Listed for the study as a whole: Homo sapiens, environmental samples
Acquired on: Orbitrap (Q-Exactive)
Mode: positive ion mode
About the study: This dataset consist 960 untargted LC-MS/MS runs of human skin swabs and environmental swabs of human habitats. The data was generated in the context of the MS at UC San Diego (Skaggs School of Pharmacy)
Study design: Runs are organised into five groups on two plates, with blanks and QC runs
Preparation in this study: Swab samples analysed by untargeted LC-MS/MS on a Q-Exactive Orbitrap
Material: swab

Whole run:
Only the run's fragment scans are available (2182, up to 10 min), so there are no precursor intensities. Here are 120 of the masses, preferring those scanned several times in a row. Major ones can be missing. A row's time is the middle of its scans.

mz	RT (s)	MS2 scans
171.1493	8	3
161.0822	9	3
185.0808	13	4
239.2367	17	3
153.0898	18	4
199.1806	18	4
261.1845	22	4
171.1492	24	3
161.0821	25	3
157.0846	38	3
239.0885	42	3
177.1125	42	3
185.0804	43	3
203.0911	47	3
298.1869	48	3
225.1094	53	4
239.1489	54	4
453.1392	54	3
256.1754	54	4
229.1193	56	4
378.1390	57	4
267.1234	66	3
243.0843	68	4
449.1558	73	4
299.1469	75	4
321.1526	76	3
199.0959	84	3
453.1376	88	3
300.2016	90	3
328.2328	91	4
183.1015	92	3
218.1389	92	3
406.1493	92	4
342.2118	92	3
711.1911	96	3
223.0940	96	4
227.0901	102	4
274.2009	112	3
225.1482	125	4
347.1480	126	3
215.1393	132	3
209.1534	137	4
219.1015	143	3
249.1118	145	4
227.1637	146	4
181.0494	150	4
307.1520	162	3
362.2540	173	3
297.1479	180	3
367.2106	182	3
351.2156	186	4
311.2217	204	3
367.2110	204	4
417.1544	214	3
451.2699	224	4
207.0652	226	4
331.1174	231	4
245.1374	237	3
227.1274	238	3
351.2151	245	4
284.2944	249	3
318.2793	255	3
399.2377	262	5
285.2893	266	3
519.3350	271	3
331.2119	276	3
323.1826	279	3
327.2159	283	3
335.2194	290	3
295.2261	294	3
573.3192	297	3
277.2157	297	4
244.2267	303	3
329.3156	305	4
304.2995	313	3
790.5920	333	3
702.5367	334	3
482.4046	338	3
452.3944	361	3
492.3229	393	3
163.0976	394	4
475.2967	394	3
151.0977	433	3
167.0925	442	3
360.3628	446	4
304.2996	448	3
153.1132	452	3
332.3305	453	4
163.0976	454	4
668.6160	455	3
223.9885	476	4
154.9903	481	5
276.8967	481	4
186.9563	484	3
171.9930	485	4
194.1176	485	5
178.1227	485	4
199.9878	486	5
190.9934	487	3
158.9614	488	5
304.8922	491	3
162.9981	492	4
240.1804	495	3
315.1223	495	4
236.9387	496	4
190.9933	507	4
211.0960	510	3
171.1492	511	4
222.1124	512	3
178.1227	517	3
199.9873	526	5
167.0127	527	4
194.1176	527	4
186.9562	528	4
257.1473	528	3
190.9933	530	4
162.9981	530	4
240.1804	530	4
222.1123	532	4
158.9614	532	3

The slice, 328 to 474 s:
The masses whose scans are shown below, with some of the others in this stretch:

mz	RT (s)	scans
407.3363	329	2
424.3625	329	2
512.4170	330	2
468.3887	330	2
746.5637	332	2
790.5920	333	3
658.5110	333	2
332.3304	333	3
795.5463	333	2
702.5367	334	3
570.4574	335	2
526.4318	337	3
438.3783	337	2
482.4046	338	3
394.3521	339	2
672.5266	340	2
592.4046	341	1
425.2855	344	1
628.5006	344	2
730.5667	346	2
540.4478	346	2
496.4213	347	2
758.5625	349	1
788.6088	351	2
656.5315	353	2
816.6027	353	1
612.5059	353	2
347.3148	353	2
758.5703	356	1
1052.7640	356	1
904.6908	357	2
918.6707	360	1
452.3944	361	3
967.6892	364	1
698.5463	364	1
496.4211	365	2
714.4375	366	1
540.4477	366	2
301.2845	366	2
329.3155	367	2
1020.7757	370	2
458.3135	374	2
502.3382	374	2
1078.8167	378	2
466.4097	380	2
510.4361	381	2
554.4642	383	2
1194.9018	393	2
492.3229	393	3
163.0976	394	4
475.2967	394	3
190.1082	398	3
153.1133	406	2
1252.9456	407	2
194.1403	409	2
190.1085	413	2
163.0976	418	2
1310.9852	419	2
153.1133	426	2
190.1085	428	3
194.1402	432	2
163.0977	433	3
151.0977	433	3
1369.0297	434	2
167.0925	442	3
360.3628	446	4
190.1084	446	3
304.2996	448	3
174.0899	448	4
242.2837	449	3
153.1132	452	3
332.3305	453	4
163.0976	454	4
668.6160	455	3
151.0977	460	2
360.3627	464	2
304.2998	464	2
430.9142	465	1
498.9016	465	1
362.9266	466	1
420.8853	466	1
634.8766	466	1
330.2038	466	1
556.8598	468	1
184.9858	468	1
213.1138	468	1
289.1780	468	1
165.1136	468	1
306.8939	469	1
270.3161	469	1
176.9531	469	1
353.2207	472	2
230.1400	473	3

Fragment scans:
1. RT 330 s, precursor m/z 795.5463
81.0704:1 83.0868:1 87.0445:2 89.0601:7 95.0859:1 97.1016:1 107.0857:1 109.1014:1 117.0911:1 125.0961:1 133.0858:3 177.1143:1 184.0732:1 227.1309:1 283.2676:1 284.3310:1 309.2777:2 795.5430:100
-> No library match. No formula scored well. By mass alone: 133.0858 C6H13O3+, 117.0911 C6H13O2+, 109.1014 C8H13+, 107.0857 C8H11+, 97.1016 C7H13+, 95.0859 C7H11+, 89.0601 C4H9O2+, 87.0445 C4H7O2+, 81.0704 C6H9+.

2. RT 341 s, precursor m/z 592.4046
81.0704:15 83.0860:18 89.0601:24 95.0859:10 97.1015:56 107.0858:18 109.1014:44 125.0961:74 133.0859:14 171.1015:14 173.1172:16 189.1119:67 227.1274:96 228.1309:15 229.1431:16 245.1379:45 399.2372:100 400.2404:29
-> Ion C30H58NO10+, likely [M+NH4]+ of C30H54O10; structure open. Estimated probability 0.91.
Annotated peaks:
81.0704 C6H9+
83.0860 C6H11+
89.0601 C4H9O2+
95.0859 C7H11+
97.1015 C7H13+
107.0858 C8H11+
109.1014 C8H13+
133.0859 C6H13O3+
171.1015 C9H15O3+
173.1172 C9H17O3+
189.1119 C9H17O4+
227.1274 C12H19O4+
229.1431 C12H21O4+
245.1379 C12H21O5+

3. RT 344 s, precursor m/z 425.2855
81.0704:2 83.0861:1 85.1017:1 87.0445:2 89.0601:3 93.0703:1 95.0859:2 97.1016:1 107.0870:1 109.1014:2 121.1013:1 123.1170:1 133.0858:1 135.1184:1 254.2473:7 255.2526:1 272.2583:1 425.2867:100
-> Ion formula probably C22H42NaO6+. Another ion of the same compound would help confirm this. Estimated probability 0.75.
Annotated peaks:
81.0704 C6H9+
83.0861 C6H11+
85.1017 C6H13+
87.0445 C4H7O2+
93.0703 C7H9+
95.0859 C7H11+
97.1016 C7H13+
109.1014 C8H13+
121.1013 C9H13+
123.1170 C9H15+
425.2867 precursor

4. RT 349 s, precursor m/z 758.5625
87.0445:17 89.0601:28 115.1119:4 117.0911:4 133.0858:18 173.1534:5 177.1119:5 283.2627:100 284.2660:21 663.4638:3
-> Tentatively CCCCCCCCCCCCCCCC(=O)OCCOCCOCCOCCOCCOCCOCCOCCOCCOCCOCCO or a related isomer (C38H76O13, [M+NH4]+). Estimated probability 0.63.
Annotated peaks:
87.0445 C4H7O2+
89.0601 C4H9O2+
117.0911 C6H13O2+
133.0858 C6H13O3+
173.1534 C10H21O2+
177.1119 C8H17O4+
283.2627 C18H35O2+

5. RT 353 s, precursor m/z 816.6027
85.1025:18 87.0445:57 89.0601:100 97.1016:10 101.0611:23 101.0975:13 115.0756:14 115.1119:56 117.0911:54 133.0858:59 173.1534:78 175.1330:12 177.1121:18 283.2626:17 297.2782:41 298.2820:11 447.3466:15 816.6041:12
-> Ion C41H86NO14+, likely [M+NH4]+ of C41H82O14; structure open. This scan alone may not settle the call. Estimated probability 0.84.
Annotated peaks:
87.0445 C4H7O2+
89.0601 C4H9O2+
97.1016 C7H13+
115.0756 C6H11O2+
115.1119 C7H15O+
117.0911 C6H13O2+
133.0858 C6H13O3+
173.1534 C10H21O2+
175.1330 C9H19O3+
177.1121 C8H17O4+
283.2626 C18H35O2+
297.2782 C19H37O2+
447.3466 C28H47O4+
816.6041 precursor
Candidates for C41H82O14 [M+NH4]+, with the chance of each:
CCCCCCCCCCCCCCCCC(=O)OCCOCCOCCOCCOCCOCCOCCOCCOCCOCCOCCOCCO (in silico) 0.16
not listed 0.84

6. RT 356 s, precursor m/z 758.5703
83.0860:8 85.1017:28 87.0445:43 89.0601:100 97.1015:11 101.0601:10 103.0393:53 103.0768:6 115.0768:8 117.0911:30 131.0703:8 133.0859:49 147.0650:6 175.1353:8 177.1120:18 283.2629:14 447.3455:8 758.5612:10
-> Tentatively CCCCCCCCCCCCCOCCCCOCCOCCOCCOCCOCCOCCOCCOCCOCCOCCOCCO or a related isomer (C39H80O13, [M+H]+). Estimated probability 0.52. Likely class: Organooxygen compounds. What was isolated is the M+1 isotope of that ion.

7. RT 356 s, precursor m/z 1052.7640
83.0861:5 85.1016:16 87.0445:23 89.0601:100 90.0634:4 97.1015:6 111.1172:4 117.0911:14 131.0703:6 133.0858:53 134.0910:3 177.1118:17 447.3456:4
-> Tentatively CCCCCCCCCCCCCCCCOCCOCCOCCOCCOCCOCCOCCOCCOCCOCCOCCOCCOCCOCCOCCOCCOCCOCCO or a related isomer (C52H106O19, [M+NH4]+). Estimated probability 0.68. Likely class: Organooxygen compounds.
Annotated peaks:
83.0861 C6H11+
85.1016 C6H13+
87.0445 C4H7O2+
89.0601 C4H9O2+
97.1015 C7H13+
117.0911 C6H13O2+
131.0703 C6H11O3+
133.0858 C6H13O3+
177.1118 C8H17O4+
447.3456 C28H47O4+

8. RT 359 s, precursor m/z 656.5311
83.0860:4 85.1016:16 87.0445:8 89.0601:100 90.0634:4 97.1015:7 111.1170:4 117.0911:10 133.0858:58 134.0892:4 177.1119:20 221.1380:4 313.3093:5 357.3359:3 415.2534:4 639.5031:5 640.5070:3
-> Tentatively CCCCCCCCCCCCCCCCOCCOCCOCCOCCOCCOCCOCCOCCOCCO or a related isomer (C34H70O10, [M+NH4]+). Estimated probability 0.67. Likely class: Organooxygen compounds.
Annotated peaks:
83.0860 C6H11+
85.1016 C6H13+
87.0445 C4H7O2+
97.1015 C7H13+
117.0911 C6H13O2+
313.3093 C20H41O2+
639.5031 C34H71O10+ loss of NH3

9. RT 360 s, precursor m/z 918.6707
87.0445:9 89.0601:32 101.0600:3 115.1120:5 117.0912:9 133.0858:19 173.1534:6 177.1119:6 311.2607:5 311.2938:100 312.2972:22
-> Tentatively CCCCCCCCCCCCCCCCCC(=O)OCCOCCOCCOCCOCCOCCOCCOCCOCCOCCOCCOCCOCCOCCO or a related isomer (C46H92O16, [M+NH4]+). Estimated probability 0.69. Likely class: Fatty Acyls.
Annotated peaks:
87.0445 C4H7O2+
89.0601 C4H9O2+
115.1120 C7H15O+
117.0912 C6H13O2+
133.0858 C6H13O3+
173.1534 C10H21O2+
177.1119 C8H17O4+
311.2938 C20H39O2+

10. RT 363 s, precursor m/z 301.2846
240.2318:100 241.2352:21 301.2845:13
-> [M+H]+ of C17H36N2O2; probably lauramidopropyl dimethylamine oxide, CCCCCCCCCCCC(=O)NCCC[N+](C)(C)[O-] or a near isomer. Estimated probability 0.76. Likely class: Fatty Acyls.
Annotated peaks:
240.2318 C15H30NO+ loss of C2H7NO
301.2845 precursor

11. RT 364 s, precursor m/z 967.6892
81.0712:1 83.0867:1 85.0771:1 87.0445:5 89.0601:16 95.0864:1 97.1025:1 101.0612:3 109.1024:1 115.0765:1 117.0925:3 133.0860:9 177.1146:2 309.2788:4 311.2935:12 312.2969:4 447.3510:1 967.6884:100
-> Ion formula probably C49H100NaO16+. Another ion of the same compound would help confirm this. Estimated probability 0.70.
Annotated peaks:
87.0445 C4H7O2+
89.0601 C4H9O2+
95.0864 C7H11+
115.0765 C6H11O2+
133.0860 C6H13O3+
309.2788 C20H37O2+
311.2935 C20H39O2+
967.6884 precursor

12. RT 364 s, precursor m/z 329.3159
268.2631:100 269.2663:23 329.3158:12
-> [M+H]+ of C19H40N2O2; probably N,N-dimethyl-3-(tetradecanoylamino)propan-1-amine oxide, CCCCCCCCCCCCCC(=O)NCCC[N+](C)(C)[O-] or a near isomer. Estimated probability 0.72.
Annotated peaks:
268.2631 C17H34NO+ loss of C2H7NO
329.3158 precursor

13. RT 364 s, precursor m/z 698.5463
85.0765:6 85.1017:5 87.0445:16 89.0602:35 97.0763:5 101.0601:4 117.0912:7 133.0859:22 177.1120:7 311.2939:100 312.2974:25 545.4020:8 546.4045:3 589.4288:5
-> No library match. No formula scored well. By mass alone: 133.0859 C6H13O3+, 117.0912 C6H13O2+, 89.0602 C4H9O2+, 87.0445 C4H7O2+, 85.1017 C6H13+, 85.0765 C4H9N2+.

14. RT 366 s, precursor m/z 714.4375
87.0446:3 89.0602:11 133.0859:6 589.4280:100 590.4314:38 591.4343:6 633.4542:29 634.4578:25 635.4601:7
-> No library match. No formula scored well. By mass alone: 133.0859 C6H13O3+, 89.0602 C4H9O2+.

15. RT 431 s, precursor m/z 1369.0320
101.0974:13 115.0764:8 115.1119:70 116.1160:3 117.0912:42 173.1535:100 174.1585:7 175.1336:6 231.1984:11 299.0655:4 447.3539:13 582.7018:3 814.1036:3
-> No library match. No formula scored well. By mass alone: 117.0912 C6H13O2+, 115.1119 C7H15O+.

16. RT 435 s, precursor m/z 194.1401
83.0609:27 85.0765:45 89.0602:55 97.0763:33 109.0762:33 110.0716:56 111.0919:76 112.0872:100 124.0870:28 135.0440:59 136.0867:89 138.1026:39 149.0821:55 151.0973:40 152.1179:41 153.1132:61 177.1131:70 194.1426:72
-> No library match. No formula scored well. Mass differences fit NH3 to 177.1131, C2H7N to 149.0821. By mass alone: 153.1132 C7H13N4+, 152.1179 C8H14N3+, 149.0821 C7H9N4+, 138.1026 C7H12N3+, 136.0867 C7H10N3+, 124.0870 C6H10N3+, 112.0872 C5H10N3+, 111.0919 C6H11N2+, 110.0716 C5H8N3+, 109.0762 C6H9N2+, 97.0763 C5H9N2+, 89.0602 C4H9O2+, 85.0765 C4H9N2+, 83.0609 C4H7N2+.

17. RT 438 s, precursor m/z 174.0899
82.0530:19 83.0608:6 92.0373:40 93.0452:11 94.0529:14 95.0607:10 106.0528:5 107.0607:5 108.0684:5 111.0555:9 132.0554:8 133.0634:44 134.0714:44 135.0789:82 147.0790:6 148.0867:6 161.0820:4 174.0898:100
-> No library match. No formula scored well. By mass alone: 134.0714 C7H8N3+, 132.0554 C7H6N3+, 107.0607 C6H7N2+, 95.0607 C5H7N2+.

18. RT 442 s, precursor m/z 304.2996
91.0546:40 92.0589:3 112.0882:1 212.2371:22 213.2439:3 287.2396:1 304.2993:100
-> Ion C21H38N+, likely [M]+ of C21H38N; structure open. Estimated probability 0.84. Likely class: Benzene and substituted derivatives. This scan alone may not settle the call.
Annotated peaks:
91.0546 C7H7+
212.2371 C14H30N+ loss of C7H8
304.2993 precursor

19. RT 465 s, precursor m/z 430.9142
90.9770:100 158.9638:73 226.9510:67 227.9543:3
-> Likely salt cluster ion. Estimated probability 0.84.

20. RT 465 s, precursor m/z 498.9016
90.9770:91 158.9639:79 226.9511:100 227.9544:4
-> Likely salt cluster ion. Estimated probability 0.96.

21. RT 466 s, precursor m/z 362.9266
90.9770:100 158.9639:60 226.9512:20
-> Likely salt cluster ion. Estimated probability 0.94.

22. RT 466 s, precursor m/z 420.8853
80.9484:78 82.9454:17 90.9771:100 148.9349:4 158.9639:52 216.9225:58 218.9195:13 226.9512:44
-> Likely inorganic or metal-containing ion. Estimated probability 0.80.

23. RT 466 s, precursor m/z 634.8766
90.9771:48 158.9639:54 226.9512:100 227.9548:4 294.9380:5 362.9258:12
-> Likely salt cluster ion. Estimated probability 0.80.

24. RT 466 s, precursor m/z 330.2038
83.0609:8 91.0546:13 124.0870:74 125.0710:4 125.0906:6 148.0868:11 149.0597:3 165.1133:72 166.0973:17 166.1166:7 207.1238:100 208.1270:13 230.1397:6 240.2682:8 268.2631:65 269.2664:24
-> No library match. No formula scored well. By mass alone: 166.0973 C8H12N3O+, 124.0870 C6H10N3+, 91.0546 C7H7+, 83.0609 C4H7N2+.

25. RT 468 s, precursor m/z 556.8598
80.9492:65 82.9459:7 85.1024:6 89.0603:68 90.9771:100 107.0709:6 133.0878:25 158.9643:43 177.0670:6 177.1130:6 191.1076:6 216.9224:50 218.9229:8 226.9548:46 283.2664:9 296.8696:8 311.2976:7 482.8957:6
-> Likely inorganic or metal-containing ion. Estimated probability 0.80.

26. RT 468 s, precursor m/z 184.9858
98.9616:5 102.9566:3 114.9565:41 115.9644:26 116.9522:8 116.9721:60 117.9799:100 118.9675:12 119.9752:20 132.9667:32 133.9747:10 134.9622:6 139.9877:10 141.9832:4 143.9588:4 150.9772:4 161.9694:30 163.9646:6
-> Likely inorganic or metal-containing ion. Estimated probability 0.80.

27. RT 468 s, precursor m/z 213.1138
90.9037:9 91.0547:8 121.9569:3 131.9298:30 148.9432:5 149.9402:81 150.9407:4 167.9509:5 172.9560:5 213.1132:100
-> Likely inorganic or metal-containing ion. Estimated probability 0.80.

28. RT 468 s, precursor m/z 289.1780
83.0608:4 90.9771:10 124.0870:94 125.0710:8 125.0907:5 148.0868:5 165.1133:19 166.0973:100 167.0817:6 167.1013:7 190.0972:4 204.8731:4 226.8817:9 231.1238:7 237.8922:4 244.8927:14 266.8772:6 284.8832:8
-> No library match. No formula scored well. By mass alone: 166.0973 C8H12N3O+, 148.0868 C8H10N3+, 125.0710 C6H9N2O+, 124.0870 C6H10N3+.

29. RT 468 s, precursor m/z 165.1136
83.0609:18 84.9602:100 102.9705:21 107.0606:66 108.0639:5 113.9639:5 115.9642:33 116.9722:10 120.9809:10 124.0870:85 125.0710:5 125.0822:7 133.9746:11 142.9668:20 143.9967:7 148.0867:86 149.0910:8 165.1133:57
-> Ion formula probably C8H13N4+. Estimated probability 0.67.
Annotated peaks:
83.0609 C4H7N2+ loss of C4H6N2
107.0606 C6H7N2+ loss of C2H6N2
124.0870 C6H10N3+ loss of C2H3N
125.0822 C5H9N4+ loss of C3H4
148.0867 C8H10N3+ loss of NH3
165.1133 precursor

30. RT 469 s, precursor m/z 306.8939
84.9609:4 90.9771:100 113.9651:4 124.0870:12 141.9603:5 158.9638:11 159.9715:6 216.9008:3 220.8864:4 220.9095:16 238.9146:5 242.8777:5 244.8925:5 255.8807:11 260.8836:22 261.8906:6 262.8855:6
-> Likely inorganic or metal-containing ion. Estimated probability 0.80.

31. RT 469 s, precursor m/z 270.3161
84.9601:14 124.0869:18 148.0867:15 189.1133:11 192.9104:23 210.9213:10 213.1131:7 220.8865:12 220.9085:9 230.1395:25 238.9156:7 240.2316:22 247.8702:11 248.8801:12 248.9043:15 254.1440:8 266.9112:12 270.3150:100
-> Ion formula probably C18H40N+. This scan alone may not settle the call. Much of the strong signal is not assigned to this ion.

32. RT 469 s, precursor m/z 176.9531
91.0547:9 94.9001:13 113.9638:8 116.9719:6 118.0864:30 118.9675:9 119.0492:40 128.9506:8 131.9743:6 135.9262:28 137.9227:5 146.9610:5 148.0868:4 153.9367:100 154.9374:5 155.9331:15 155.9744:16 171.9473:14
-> Likely inorganic or metal-containing ion. Estimated probability 0.80.

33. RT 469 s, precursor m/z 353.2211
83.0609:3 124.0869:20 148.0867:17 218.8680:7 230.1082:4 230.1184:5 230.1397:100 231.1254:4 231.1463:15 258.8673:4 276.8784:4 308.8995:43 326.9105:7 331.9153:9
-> Probably not a sample metabolite as such: magnesium adduct ion, MgC13H35N3O4S+. Estimated probability 0.71.

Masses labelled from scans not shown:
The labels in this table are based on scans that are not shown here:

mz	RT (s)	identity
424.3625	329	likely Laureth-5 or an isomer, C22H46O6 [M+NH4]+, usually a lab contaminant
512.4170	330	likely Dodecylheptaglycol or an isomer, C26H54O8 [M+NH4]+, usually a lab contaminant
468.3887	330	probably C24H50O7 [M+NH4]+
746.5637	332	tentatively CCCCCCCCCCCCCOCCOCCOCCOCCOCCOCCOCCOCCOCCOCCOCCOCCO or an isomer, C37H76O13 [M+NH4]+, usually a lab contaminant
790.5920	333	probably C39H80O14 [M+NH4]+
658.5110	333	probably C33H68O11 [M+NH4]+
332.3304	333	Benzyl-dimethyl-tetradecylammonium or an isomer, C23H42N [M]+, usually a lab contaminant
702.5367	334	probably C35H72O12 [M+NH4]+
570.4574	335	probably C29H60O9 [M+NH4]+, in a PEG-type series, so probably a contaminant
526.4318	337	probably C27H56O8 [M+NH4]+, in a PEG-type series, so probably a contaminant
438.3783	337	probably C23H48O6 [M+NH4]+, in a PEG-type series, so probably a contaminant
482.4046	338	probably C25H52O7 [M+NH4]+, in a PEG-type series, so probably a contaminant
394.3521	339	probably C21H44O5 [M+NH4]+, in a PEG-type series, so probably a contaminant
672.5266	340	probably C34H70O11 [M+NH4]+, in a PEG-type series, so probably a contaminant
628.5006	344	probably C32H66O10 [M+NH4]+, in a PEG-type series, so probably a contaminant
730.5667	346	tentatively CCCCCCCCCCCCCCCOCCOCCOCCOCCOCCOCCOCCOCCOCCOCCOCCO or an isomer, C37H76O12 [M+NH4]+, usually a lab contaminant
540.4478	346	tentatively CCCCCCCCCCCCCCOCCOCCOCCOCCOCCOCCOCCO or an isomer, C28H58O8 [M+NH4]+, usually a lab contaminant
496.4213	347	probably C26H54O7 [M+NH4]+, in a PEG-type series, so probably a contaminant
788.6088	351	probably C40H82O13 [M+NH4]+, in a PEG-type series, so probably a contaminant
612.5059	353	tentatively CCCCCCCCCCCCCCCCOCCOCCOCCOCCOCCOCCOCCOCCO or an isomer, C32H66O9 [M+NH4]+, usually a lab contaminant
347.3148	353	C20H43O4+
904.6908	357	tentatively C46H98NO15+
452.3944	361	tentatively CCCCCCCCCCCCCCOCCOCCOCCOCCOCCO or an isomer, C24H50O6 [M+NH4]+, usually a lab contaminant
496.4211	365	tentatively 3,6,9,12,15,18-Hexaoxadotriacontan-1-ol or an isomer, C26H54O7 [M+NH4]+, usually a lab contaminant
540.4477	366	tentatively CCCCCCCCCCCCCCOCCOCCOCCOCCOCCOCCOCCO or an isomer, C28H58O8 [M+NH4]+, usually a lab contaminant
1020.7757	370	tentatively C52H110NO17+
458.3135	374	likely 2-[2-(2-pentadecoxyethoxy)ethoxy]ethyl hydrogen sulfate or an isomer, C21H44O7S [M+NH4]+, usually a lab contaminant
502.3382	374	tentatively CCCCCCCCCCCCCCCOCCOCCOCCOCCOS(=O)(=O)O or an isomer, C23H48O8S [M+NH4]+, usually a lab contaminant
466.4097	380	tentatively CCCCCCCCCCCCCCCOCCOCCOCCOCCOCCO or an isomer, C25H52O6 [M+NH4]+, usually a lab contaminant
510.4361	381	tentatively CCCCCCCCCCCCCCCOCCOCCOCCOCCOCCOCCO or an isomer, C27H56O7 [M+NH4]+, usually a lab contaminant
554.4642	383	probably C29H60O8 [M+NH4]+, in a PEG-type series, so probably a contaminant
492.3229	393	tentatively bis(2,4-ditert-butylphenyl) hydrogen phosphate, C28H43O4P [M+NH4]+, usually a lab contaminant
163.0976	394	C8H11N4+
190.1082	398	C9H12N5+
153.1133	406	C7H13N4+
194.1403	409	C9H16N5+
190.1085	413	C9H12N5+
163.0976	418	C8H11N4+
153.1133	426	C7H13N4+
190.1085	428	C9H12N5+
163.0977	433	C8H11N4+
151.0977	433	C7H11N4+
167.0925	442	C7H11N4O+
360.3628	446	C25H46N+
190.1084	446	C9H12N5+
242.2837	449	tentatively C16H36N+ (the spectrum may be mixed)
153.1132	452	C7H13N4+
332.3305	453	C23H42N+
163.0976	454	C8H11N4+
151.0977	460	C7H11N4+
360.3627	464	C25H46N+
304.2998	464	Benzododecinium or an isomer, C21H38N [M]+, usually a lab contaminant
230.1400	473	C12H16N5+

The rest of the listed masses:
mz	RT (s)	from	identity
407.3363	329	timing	probably [M+H]+ of the molecule that gives 424.3625 (likely Laureth-5 or an isomer), usually a lab contaminant
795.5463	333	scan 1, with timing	probably [M+Na]+ of the molecule that gives 790.5920 (C39H80O14)
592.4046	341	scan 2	probably C30H54O10 [M+NH4]+
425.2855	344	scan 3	tentatively C22H42NaO6+
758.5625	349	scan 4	tentatively CCCCCCCCCCCCCCCC(=O)OCCOCCOCCOCCOCCOCCOCCOCCOCCOCCOCCO or an isomer, C38H76O13 [M+NH4]+, usually a lab contaminant
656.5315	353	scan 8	tentatively CCCCCCCCCCCCCCCCOCCOCCOCCOCCOCCOCCOCCOCCOCCO or an isomer, C34H70O10 [M+NH4]+, usually a lab contaminant
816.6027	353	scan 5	probably C41H82O14 [M+NH4]+
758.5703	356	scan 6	perhaps an isotope peak of C39H81O13+
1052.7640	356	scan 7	tentatively CCCCCCCCCCCCCCCCOCCOCCOCCOCCOCCOCCOCCOCCOCCOCCOCCOCCOCCOCCOCCOCCOCCOCCO or an isomer, C52H106O19 [M+NH4]+, usually a lab contaminant
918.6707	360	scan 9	tentatively CCCCCCCCCCCCCCCCCC(=O)OCCOCCOCCOCCOCCOCCOCCOCCOCCOCCOCCOCCOCCOCCO or an isomer, C46H92O16 [M+NH4]+, usually a lab contaminant
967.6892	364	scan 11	tentatively C49H100NaO16+
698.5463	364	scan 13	unknown
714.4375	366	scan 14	unknown
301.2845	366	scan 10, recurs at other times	likely lauramidopropyl dimethylamine oxide or an isomer, C17H36N2O2 [M+H]+, usually a lab contaminant (perhaps background, or a peak's tail)
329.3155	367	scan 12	likely N,N-dimethyl-3-(tetradecanoylamino)propan-1-amine oxide or an isomer, C19H40N2O2 [M+H]+, usually a lab contaminant
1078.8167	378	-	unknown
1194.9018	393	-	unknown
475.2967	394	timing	probably [M+H]+ of the molecule that gives 492.3229 (C28H43O4P), usually a lab contaminant
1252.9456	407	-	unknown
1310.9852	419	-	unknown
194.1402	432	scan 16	unknown
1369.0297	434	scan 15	unknown
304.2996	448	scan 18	probably C21H38N [M]+
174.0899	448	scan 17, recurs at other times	unknown (perhaps background, or a peak's tail)
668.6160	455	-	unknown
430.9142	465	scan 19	probably a salt cluster ion
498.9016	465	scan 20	probably a salt cluster ion
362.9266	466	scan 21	probably a salt cluster ion
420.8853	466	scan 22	probably an inorganic or metal-containing ion
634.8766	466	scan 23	probably a salt cluster ion
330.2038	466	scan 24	unknown
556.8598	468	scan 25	probably an inorganic or metal-containing ion
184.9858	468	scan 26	probably an inorganic or metal-containing ion
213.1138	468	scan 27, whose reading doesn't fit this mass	unknown
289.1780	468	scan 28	unknown
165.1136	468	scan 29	tentatively C8H13N4+
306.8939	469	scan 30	probably an inorganic or metal-containing ion
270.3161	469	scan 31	tentatively C18H40N+ (the spectrum may be mixed)
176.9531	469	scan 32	probably an inorganic or metal-containing ion
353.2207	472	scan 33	probably a magnesium adduct ion

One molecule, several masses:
- At 329 s, 2 masses probably come from one molecule, likely Laureth-5 or an isomer (C22H46O6), usually a lab contaminant: 424.3625 [M+NH4]+ and 407.3363 [M+H]+.
- At 333 s, 2 masses probably come from one molecule, C39H80O14: 790.5920 [M+NH4]+ and 795.5463 [M+Na]+.
- At 393 s, 2 masses probably come from one molecule, tentatively bis(2,4-ditert-butylphenyl) hydrogen phosphate (C28H43O4P), usually a lab contaminant: 492.3229 [M+NH4]+ and 475.2967 [M+H]+.